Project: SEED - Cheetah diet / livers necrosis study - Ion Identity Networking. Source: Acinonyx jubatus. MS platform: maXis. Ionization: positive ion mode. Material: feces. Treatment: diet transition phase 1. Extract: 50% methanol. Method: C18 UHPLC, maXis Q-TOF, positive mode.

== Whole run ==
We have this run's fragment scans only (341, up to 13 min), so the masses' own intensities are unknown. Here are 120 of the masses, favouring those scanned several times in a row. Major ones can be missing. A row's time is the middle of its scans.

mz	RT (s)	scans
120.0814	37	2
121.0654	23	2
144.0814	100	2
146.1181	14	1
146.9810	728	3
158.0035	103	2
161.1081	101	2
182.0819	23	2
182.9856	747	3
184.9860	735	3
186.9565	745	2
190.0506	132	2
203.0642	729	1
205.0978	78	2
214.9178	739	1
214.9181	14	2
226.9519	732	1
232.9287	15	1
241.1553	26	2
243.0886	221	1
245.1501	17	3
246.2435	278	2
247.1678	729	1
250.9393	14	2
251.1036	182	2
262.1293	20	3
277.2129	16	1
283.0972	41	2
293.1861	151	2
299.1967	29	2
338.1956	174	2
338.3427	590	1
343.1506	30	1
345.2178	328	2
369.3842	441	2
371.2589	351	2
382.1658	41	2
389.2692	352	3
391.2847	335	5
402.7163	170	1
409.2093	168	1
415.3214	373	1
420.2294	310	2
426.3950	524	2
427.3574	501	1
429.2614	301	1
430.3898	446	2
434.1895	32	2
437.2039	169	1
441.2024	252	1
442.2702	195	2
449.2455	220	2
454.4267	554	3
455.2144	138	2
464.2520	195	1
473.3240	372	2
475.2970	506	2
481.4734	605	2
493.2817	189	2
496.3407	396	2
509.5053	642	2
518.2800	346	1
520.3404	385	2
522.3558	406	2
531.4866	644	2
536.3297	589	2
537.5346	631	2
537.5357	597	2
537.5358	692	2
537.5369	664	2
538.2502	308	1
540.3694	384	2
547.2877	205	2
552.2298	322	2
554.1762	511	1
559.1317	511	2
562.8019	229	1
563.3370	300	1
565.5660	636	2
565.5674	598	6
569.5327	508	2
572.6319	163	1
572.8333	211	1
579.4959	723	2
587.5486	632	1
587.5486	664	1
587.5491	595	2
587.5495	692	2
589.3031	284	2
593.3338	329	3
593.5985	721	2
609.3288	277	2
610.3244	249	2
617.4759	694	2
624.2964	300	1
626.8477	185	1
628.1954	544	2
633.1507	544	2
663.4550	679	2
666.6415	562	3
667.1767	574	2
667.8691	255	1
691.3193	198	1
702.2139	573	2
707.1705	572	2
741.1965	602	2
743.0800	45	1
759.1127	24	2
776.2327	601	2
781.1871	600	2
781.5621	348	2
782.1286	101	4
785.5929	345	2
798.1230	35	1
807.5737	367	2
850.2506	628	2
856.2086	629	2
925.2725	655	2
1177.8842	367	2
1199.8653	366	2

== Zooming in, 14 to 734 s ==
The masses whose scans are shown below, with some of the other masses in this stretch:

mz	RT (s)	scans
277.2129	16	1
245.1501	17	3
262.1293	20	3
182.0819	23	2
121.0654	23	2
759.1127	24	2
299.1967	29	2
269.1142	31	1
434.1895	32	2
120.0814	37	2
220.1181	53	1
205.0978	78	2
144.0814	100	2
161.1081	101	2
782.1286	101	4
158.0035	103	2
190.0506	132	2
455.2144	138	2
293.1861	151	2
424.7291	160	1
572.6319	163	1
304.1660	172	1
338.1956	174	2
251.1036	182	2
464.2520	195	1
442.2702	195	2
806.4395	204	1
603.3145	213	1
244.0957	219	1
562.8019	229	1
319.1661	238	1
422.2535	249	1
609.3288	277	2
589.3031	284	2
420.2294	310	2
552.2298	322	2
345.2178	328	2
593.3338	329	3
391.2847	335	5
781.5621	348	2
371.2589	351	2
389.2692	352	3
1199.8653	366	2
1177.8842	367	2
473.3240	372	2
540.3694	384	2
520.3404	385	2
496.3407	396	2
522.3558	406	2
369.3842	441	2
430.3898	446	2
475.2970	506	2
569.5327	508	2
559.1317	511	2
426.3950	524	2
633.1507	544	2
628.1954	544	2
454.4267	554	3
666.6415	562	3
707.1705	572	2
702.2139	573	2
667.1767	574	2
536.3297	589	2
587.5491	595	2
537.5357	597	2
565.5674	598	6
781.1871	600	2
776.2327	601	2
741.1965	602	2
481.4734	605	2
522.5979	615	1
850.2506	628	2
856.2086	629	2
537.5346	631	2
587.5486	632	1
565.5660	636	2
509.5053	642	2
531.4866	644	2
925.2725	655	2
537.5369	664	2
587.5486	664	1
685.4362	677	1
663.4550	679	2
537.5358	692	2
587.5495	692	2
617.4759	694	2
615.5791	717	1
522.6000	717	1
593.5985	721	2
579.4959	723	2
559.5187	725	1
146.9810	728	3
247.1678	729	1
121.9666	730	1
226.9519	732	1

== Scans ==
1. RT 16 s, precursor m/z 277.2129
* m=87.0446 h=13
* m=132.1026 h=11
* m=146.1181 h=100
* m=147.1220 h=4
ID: Candidate ion formulas, none certain: C13H29N2O4+ 0.62. Assuming C13H29N2O4+: peaks explained: 146.1181 C7H16NO2+, 132.1026 C6H14NO2+, 87.0446 C4H7O2+. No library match.

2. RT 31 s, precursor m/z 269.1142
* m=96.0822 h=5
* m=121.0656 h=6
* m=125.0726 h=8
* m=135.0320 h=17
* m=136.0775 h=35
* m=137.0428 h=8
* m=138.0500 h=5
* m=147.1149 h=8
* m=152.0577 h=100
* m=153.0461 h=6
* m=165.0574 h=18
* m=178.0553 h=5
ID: Tentatively Ser-Tyr, NC(CO)C(=O)NC(Cc1ccc(O)cc1)C(=O)O or a related isomer (C12H16N2O5, [M+H]+). Class: Carboxylic acids and derivatives. This scan alone may not settle the call.
Peak formulas, by exact mass:
121.0656 C8H9O+
135.0320 C7H5NO2+•
152.0577 C7H8N2O2+•

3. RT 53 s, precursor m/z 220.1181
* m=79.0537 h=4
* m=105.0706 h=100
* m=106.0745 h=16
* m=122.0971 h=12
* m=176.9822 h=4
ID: Likely pantothenic acid, CC(C)(CO)C(O)C(=O)NCCC(=O)O (C9H17NO5, [M+H]+).
Structure candidates for C9H17NO5 [M+H]+, most likely first:
pantothenic acid, CC(C)(CO)C(O)C(=O)NCCC(=O)O 77%
none of these 23%
Peak formulas, by exact mass:
105.0706 C8H9+
122.0971 C8H12N+

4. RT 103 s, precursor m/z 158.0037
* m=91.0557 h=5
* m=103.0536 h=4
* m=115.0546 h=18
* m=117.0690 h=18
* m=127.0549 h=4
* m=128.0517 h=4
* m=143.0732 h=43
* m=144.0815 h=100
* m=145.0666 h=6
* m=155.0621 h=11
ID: Formula: undetermined. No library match.

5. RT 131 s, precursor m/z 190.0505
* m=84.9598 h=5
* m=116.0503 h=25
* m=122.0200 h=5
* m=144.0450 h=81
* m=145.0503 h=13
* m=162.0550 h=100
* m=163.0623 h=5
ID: Likely Kynurenic acid, O=C(O)c1cc(=O)c2ccccc2[nH]1 (C10H7NO3, [M+H]+). Class: Quinolines and derivatives.
Structure candidates for C10H7NO3 [M+H]+, most likely first:
Kynurenic acid, O=C(O)c1cc(=O)c2ccccc2[nH]1 78%
8-hydroxy-2-quinolinecarboxylic acid, O=C(O)c1ccc2cccc(O)c2n1 5%
none of these 17%
Peak formulas, by exact mass:
116.0503 C8H6N+ loss of C2H2O3
144.0450 C9H6NO+ loss of CH2O2
162.0550 C9H8NO2+ loss of CO

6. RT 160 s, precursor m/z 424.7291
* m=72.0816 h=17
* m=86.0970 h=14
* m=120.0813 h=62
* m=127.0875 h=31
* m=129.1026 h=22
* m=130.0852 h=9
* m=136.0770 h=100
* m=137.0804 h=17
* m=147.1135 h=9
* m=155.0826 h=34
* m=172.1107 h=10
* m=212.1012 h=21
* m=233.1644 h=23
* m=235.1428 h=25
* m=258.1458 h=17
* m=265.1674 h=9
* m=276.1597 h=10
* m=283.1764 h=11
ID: Small ions: 136.0770 C8H10NO+, 127.0875 C6H11N2O+, 120.0813 C8H10N+, 86.0970 C5H12N+, 72.0816 C4H10N+. Commonly read as 136.0770 (tyrosine immonium), 120.0813 (phenylalanine immonium), though other structures fit. Formula: undetermined. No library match.

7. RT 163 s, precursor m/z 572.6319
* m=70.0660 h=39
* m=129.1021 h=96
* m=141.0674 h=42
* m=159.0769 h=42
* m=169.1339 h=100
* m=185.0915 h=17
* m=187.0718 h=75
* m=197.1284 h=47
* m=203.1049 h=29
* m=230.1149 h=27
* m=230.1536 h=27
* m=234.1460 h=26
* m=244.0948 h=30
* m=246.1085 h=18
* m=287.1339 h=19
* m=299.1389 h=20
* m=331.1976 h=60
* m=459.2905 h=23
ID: Small ions: 159.0769 C6H11N2O3+, 70.0660 C4H8N+. Commonly read as 70.0660 (proline immonium), though other structures fit. Formula: undetermined. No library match.

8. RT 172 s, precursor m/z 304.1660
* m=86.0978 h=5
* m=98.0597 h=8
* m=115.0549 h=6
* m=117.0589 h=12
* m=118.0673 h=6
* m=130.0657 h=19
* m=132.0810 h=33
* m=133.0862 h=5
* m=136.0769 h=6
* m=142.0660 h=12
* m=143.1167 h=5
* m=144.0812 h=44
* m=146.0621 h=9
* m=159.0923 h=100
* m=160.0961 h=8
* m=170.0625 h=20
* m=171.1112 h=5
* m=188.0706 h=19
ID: [M+H]+ of C16H21N3O3; probably tryptophylvaline, CC(C)C(NC(=O)C(N)Cc1c[nH]c2ccccc12)C(=O)O or a near isomer. Class: Carboxylic acids and derivatives.
Peak formulas, by exact mass:
98.0597 C5H8NO+
115.0549 C9H7+
130.0657 C9H8N+
132.0810 C9H10N+
136.0769 C8H10NO+
142.0660 C10H8N+
144.0812 C10H10N+
159.0923 C10H11N2+
188.0706 C11H10NO2+

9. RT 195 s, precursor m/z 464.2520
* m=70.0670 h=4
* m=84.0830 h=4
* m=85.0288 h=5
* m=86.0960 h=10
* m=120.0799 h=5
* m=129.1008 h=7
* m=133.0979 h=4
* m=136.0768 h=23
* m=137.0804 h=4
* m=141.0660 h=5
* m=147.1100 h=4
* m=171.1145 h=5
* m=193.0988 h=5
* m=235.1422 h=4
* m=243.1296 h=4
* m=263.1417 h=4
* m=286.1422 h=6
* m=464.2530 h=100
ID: C25H35N3NaO4+; most likely C25H35N3O4 as [M+Na]+. No structure assigned. This ion alone may not settle the call.
Peak formulas, by exact mass:
85.0288 C4H5O2+
86.0960 C5H12N+
133.0979 C5H13N2O2+
136.0768 C8H10NO+
141.0660 C6H9N2O2+
235.1422 C11H20N2NaO2+
286.1422 C15H21NNaO3+
464.2530 C25H35N3NaO4+ (precursor)

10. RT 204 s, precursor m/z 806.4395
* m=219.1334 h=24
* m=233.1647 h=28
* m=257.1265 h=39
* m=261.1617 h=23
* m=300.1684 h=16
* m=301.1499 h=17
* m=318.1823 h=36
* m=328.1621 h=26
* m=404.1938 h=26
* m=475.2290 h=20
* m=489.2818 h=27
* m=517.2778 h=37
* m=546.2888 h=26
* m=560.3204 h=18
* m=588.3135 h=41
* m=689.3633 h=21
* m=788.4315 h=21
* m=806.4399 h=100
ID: C37H60N9O11+; most likely C37H59N9O11 as [M+H]+. No structure assigned.
Peak formulas, by exact mass:
233.1647 C14H21N2O+
261.1617 C15H21N2O2+
318.1823 C17H24N3O3+
788.4315 C37H58N9O10+ loss of H2O
806.4399 C37H60N9O11+ (precursor)

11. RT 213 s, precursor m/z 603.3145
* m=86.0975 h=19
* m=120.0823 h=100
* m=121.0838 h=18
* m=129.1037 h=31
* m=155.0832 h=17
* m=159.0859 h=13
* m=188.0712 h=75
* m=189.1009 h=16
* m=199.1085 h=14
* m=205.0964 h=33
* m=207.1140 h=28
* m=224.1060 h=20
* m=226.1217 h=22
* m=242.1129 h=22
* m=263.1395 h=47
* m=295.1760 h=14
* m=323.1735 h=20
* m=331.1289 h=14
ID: C29H43N6O8+; most likely C29H42N6O8 as [M+H]+. No structure assigned. This scan alone may not settle the call.
Structure candidates for C29H42N6O8 [M+H]+, most likely first:
CC(C)C(NC(=O)C(CO)NC(=O)C1CCCN1C(=O)CN)C(=O)N1CCCC1C(=O)NC(Cc1ccccc1)C(=O)O (in silico) 15%
none of these 85%
Peak formulas, by exact mass:
86.0975 C5H12N+
129.1037 C6H13N2O+
188.0712 C11H10NO2+
199.1085 C9H15N2O3+
207.1140 C11H15N2O2+
263.1395 C14H19N2O3+
323.1735 C15H23N4O4+

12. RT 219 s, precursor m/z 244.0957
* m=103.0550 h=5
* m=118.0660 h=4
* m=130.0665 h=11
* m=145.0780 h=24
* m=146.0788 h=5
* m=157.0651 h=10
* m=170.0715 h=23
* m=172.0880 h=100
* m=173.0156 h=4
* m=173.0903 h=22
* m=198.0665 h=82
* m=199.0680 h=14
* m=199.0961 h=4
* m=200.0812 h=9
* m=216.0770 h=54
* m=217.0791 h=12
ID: Small ions: 170.0715 C10H8N3+, 130.0665 C9H8N+, 103.0550 C8H7+. Formula: undetermined. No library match.

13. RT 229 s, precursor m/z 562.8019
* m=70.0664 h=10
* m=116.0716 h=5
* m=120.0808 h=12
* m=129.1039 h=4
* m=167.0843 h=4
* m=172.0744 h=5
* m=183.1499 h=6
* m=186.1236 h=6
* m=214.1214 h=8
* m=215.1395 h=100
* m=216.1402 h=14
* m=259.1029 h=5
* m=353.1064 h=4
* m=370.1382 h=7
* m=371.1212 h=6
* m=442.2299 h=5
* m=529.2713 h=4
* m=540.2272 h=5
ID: Small ions: 120.0808 C8H10N+, 116.0716 C5H10NO2+, 70.0664 C4H8N+. Formula: undetermined. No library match.

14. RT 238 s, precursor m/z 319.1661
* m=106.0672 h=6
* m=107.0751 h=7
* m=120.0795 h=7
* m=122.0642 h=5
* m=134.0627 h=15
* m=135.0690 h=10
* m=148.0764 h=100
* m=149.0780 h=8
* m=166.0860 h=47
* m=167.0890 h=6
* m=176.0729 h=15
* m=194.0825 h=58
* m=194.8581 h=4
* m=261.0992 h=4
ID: C17H23N2O4+; most likely C17H22N2O4 as [M+H]+. No structure assigned.
Peak formulas, by exact mass:
135.0690 C8H9NO+•
148.0764 C9H10NO+
166.0860 C9H12NO2+
194.0825 C10H12NO3+

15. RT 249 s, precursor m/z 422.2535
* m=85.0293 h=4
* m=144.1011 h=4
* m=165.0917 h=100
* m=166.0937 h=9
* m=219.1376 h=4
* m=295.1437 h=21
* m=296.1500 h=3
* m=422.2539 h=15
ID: C23H36NO6+; most likely C23H35NO6 as [M+H]+. No structure assigned.
Structure candidates for C23H35NO6 [M+H]+, most likely first:
Cc1c(C)c2c(c(C)c1O)CCC(C)(CCC(=O)OC(CC(=O)[O-])C[N+](C)(C)C)O2 (in silico) 19%
none of these 81%
Peak formulas, by exact mass:
85.0293 C4H5O2+
165.0917 C10H13O2+
219.1376 C14H19O2+
295.1437 C15H21NO5+•
422.2539 C23H36NO6+ (precursor)

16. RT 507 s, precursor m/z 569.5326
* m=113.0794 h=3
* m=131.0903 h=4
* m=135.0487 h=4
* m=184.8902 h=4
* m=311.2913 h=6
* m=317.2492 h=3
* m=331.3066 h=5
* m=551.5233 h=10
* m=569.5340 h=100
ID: Likely inorganic or metal-containing ion. This scan alone may not settle the call.

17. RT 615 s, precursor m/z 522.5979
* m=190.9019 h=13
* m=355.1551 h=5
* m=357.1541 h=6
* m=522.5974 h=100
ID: Tentative composition C36H76N+. This scan alone may not settle the call.

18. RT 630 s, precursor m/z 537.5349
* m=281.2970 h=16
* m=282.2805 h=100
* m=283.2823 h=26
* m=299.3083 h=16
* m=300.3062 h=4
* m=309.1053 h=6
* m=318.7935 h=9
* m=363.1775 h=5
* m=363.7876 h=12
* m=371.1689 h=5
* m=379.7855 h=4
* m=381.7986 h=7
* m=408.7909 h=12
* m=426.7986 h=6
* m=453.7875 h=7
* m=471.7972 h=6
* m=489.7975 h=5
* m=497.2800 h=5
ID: Tentatively N-[2-(hexadecanoylamino)ethyl]hexadecanamide, CCCCCCCCCCCCCCCC(=O)NCCNC(=O)CCCCCCCCCCCCCCC or a related isomer (C34H68N2O2, [M+H]+).
Peak formulas, by exact mass:
281.2970 C18H37N2+
282.2805 C18H36NO+
299.3083 C18H39N2O+

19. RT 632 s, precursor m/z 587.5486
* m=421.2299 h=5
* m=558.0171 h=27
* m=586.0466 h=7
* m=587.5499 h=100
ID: The ion is C36H72N2NaO2+. This ion alone may not settle the call.

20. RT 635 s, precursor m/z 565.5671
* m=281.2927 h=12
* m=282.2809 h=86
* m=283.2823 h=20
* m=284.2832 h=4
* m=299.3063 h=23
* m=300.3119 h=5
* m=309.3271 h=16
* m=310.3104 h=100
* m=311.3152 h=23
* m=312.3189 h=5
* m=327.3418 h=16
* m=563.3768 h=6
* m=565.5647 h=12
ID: [M+H]+ of C36H72N2O2; probably N-[2-(hexadecanoylamino)ethyl]octadecanamide, CCCCCCCCCCCCCCCCCC(=O)NCCNC(=O)CCCCCCCCCCCCCCC or a near isomer.
Peak formulas, by exact mass:
282.2809 C18H36NO+
299.3063 C18H39N2O+
309.3271 C20H41N2+
310.3104 C20H40NO+
565.5647 C36H73N2O2+ (precursor)

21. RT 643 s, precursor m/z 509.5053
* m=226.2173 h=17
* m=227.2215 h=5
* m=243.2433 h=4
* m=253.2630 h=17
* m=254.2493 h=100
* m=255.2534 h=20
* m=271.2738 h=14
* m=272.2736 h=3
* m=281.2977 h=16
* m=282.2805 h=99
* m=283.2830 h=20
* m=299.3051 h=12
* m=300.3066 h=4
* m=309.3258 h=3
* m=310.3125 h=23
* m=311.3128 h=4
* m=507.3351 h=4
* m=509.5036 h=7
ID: Tentatively N-[2-(tetradecanoylamino)ethyl]hexadecanamide, CCCCCCCCCCCCCCCC(=O)NCCNC(=O)CCCCCCCCCCCCC or a related isomer (C32H64N2O2, [M+H]+).
Peak formulas, by exact mass:
226.2173 C14H28NO+
254.2493 C16H32NO+
271.2738 C16H35N2O+
281.2977 C18H37N2+
282.2805 C18H36NO+
299.3051 C18H39N2O+
310.3125 C20H40NO+
509.5036 C32H65N2O2+ (precursor)

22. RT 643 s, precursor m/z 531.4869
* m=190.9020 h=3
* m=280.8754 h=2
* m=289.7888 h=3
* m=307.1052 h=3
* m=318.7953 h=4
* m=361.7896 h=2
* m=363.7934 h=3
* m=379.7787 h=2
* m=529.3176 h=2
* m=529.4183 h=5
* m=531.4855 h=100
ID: Elutes with scan 21, and the two masses fit one molecule, C32H64N2O2, as [M+H]+ there and [M+Na]+ here. So this ion is probably C32H64N2NaO2+.

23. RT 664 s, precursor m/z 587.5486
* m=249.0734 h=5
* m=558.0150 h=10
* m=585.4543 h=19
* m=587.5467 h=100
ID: Likely inorganic or metal-containing ion. This scan alone may not settle the call.

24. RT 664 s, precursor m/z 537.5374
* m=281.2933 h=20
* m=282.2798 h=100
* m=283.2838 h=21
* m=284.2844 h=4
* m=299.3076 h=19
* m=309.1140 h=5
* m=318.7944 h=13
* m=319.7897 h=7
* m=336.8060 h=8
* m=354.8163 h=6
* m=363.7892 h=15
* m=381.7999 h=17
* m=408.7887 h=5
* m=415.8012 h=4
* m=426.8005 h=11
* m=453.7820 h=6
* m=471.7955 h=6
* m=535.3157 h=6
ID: Tentatively N-[2-(hexadecanoylamino)ethyl]hexadecanamide, CCCCCCCCCCCCCCCC(=O)NCCNC(=O)CCCCCCCCCCCCCCC or a related isomer (C34H68N2O2, [M+H]+). Class: Fatty Acyls. This scan alone may not settle the call.
Peak formulas, by exact mass:
282.2798 C18H36NO+
299.3076 C18H39N2O+

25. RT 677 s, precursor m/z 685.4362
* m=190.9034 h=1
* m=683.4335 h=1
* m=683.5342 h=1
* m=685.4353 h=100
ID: The ion is C42H63NaO4P+. This ion alone may not settle the call.

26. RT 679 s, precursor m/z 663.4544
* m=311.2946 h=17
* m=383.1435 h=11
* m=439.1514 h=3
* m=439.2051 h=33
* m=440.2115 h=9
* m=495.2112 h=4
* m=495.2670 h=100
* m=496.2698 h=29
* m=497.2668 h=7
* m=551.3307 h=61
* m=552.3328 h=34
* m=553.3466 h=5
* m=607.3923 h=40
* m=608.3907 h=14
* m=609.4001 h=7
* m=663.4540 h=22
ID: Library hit: Tris(2,4-di-tert-butylphenyl)phosphate; C42H63O4P; [M+H]+; CC(C)(C)c1ccc(OP(=O)(Oc2ccc(C(C)(C)C)cc2C(C)(C)C)Oc2ccc(C(C)(C)C)cc2C(C)(C)C)c(C(C)(C)C)c1.
Peak formulas, by exact mass:
383.1435 C22H24O4P+
439.2051 C26H32O4P+
495.2670 C30H40O4P+
551.3307 C34H48O4P+
607.3923 C38H56O4P+ loss of C4H8
663.4540 C42H64O4P+ (precursor)

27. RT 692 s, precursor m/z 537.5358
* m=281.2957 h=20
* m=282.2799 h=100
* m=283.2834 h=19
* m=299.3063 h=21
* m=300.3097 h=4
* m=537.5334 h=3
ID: Tentatively N-[2-(hexadecanoylamino)ethyl]hexadecanamide, CCCCCCCCCCCCCCCC(=O)NCCNC(=O)CCCCCCCCCCCCCCC or a related isomer (C34H68N2O2, [M+H]+).
Peak formulas, by exact mass:
281.2957 C18H37N2+
282.2799 C18H36NO+
299.3063 C18H39N2O+
537.5334 C34H69N2O2+ (precursor)

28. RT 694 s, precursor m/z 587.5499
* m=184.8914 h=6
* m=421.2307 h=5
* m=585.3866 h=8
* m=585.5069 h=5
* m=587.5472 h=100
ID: Likely inorganic or metal-containing ion. This scan alone may not settle the call.

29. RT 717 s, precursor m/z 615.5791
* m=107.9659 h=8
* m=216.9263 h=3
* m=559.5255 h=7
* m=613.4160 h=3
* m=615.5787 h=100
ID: Likely inorganic or metal-containing ion. This scan alone may not settle the call.

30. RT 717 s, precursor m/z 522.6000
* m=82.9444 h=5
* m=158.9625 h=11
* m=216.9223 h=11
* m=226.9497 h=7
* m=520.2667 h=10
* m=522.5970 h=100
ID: Likely inorganic or metal-containing ion.

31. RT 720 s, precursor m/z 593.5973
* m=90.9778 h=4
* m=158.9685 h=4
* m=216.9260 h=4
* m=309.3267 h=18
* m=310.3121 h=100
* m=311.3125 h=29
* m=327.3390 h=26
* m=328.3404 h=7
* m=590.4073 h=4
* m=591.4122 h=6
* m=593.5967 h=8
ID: [M+H]+ of C38H76N2O2; probably CCCCCCCCCCCCCCCCCC(=O)NCCNC(=O)CCCCCCCCCCCCCCCCC or a near isomer.
Peak formulas, by exact mass:
309.3267 C20H41N2+
310.3121 C20H40NO+
327.3390 C20H43N2O+
593.5967 C38H77N2O2+ (precursor)

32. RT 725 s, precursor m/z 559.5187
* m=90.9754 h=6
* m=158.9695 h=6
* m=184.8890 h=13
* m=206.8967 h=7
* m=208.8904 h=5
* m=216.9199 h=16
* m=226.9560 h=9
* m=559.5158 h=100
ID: Likely inorganic or metal-containing ion.

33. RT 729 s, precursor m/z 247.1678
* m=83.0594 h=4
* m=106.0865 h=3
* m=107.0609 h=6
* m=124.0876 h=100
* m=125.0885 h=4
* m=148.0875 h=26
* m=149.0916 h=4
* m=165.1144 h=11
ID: Tentative composition C12H19N6+.
Peak formulas, by exact mass:
107.0609 C6H7N2+
124.0876 C6H10N3+
148.0875 C8H10N3+ loss of C4H9N3
165.1144 C8H13N4+ loss of C4H6N2

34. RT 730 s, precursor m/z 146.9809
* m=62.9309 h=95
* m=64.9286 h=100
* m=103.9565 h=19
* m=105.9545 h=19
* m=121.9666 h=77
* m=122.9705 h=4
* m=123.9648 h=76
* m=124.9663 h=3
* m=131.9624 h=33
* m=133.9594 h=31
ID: Likely inorganic or metal-containing ion.

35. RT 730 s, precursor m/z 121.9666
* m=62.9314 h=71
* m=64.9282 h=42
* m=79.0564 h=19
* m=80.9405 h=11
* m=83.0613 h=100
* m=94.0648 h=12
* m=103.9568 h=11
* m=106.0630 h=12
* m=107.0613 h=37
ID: Likely inorganic or metal-containing ion.

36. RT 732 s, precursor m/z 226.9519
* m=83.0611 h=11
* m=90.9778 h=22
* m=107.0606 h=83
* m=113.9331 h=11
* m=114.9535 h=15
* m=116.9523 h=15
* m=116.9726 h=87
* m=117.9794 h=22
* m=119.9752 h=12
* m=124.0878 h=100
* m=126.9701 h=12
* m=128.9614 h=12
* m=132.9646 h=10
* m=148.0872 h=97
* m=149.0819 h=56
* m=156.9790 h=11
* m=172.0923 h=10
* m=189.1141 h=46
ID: Likely salt cluster ion. This scan alone may not settle the call.

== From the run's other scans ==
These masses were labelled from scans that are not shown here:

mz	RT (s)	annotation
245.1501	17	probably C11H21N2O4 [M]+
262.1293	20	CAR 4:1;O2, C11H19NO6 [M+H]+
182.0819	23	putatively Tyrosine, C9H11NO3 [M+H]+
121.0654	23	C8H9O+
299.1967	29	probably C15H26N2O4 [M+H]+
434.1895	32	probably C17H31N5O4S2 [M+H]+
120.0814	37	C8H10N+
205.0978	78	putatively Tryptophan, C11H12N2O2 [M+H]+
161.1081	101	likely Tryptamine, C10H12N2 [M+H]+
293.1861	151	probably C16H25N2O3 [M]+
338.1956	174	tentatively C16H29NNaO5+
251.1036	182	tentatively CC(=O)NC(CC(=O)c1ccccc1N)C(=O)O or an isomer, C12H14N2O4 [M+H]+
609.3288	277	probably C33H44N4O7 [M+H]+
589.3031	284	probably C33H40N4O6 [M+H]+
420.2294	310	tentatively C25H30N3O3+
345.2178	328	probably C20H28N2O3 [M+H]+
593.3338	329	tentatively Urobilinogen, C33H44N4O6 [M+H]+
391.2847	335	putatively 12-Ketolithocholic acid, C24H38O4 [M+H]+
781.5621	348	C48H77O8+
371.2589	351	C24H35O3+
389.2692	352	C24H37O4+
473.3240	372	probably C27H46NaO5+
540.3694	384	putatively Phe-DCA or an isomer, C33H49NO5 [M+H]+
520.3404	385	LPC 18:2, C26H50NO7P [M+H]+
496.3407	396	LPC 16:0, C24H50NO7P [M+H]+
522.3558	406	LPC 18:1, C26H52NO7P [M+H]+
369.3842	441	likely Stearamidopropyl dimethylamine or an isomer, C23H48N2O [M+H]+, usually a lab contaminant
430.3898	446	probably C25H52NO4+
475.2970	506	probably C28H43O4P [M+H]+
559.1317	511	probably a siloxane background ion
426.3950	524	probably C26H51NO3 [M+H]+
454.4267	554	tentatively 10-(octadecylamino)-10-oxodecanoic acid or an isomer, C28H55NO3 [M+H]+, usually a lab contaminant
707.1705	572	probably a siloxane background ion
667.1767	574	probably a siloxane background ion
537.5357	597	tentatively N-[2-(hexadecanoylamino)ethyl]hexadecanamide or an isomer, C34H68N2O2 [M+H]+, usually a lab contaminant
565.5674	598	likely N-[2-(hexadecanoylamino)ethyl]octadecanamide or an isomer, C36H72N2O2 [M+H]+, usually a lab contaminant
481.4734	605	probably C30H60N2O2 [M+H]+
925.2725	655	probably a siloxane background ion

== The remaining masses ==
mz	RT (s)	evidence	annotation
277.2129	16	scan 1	unknown
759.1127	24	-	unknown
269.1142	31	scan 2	tentatively Ser-Tyr or an isomer, C12H16N2O5 [M+H]+
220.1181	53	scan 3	likely pantothenic acid, C9H17NO5 [M+H]+
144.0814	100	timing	probably [M+H-NH3]+ of the molecule that gives 161.1081 (likely Tryptamine)
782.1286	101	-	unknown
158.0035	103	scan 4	unknown
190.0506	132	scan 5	likely Kynurenic acid, C10H7NO3 [M+H]+
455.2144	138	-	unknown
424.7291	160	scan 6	unknown
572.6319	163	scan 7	unknown
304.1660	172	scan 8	likely tryptophylvaline or an isomer, C16H21N3O3 [M+H]+
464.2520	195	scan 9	probably C25H35N3O4 [M+Na]+
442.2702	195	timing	probably [M+H]+ of the molecule that gives 464.2520 (C25H35N3O4)
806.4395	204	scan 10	probably C37H59N9O11 [M+H]+
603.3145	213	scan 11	probably C29H42N6O8 [M+H]+
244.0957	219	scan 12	unknown
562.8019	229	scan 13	unknown
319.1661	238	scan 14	probably C17H22N2O4 [M+H]+
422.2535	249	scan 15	probably C23H35NO6 [M+H]+
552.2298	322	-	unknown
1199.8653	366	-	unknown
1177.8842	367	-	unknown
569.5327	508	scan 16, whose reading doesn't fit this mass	unknown
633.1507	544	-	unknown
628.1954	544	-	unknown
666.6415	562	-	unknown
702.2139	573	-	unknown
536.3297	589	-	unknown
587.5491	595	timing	probably [M+Na]+ of the molecule that gives 565.5674 (likely N-[2-(hexadecanoylamino)ethyl]octadecanamide or an isomer), usually a lab contaminant
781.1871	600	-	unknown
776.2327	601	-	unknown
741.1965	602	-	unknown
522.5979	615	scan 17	tentatively C36H76N+
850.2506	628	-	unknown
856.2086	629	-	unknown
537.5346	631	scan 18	tentatively N-[2-(hexadecanoylamino)ethyl]hexadecanamide or an isomer, C34H68N2O2 [M+H]+, usually a lab contaminant
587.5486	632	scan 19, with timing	probably [M+Na]+ of the molecule that gives 565.5660 (likely N-[2-(hexadecanoylamino)ethyl]octadecanamide or an isomer), usually a lab contaminant
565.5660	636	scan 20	likely N-[2-(hexadecanoylamino)ethyl]octadecanamide or an isomer, C36H72N2O2 [M+H]+, usually a lab contaminant
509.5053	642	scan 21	tentatively N-[2-(tetradecanoylamino)ethyl]hexadecanamide or an isomer, C32H64N2O2 [M+H]+, usually a lab contaminant
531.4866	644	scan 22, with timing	probably [M+Na]+ of the molecule that gives 509.5053 (C32H64N2O2), usually a lab contaminant
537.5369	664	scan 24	tentatively N-[2-(hexadecanoylamino)ethyl]hexadecanamide or an isomer, C34H68N2O2 [M+H]+, usually a lab contaminant
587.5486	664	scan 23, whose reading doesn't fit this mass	unknown
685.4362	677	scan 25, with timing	probably [M+Na]+ of the molecule that gives 663.4550 (putatively Tris(2,4-di-tert-butylphenyl)phosphate), usually a lab contaminant
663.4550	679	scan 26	putatively Tris(2,4-di-tert-butylphenyl)phosphate, C42H63O4P [M+H]+, usually a lab contaminant
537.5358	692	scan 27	tentatively N-[2-(hexadecanoylamino)ethyl]hexadecanamide or an isomer, C34H68N2O2 [M+H]+, usually a lab contaminant
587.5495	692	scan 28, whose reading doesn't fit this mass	unknown
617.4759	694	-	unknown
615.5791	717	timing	probably [M+Na]+ of the molecule that gives 593.5985 (C38H76N2O2), usually a lab contaminant
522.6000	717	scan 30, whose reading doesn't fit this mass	unknown
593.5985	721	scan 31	likely CCCCCCCCCCCCCCCCCC(=O)NCCNC(=O)CCCCCCCCCCCCCCCCC or an isomer, C38H76N2O2 [M+H]+, usually a lab contaminant
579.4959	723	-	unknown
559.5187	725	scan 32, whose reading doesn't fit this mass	unknown
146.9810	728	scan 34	probably an inorganic or metal-containing ion
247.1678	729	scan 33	tentatively C12H19N6+
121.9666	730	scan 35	probably an inorganic or metal-containing ion
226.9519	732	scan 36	probably a salt cluster ion

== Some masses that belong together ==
- At 101 s, 2 masses probably come from one molecule, likely Tryptamine (C10H12N2): 161.1081 [M+H]+ and 144.0814 [M+H-NH3]+.
- At 195 s, 2 masses probably come from one molecule, C25H35N3O4: 464.2520 [M+Na]+ and 442.2702 [M+H]+.
- At 598 s, 2 masses probably come from one molecule, likely N-[2-(hexadecanoylamino)ethyl]octadecanamide or an isomer (C36H72N2O2), usually a lab contaminant: 565.5674 [M+H]+ and 587.5491 [M+Na]+.
- At 636 s, 2 masses probably come from one molecule, likely N-[2-(hexadecanoylamino)ethyl]octadecanamide or an isomer (C36H72N2O2), usually a lab contaminant: 565.5660 [M+H]+ and 587.5486 [M+Na]+.
- At 642 s, 2 masses probably come from one molecule, tentatively N-[2-(tetradecanoylamino)ethyl]hexadecanamide or an isomer (C32H64N2O2), usually a lab contaminant: 509.5053 [M+H]+ and 531.4866 [M+Na]+.
- At 679 s, 2 masses probably come from one molecule, putatively Tris(2,4-di-tert-butylphenyl)phosphate (C42H63O4P), usually a lab contaminant: 663.4550 [M+H]+ and 685.4362 [M+Na]+.
- At 721 s, 2 masses probably come from one molecule, likely CCCCCCCCCCCCCCCCCC(=O)NCCNC(=O)CCCCCCCCCCCCCCCCC or an isomer (C38H76N2O2), usually a lab contaminant: 593.5985 [M+H]+ and 615.5791 [M+Na]+.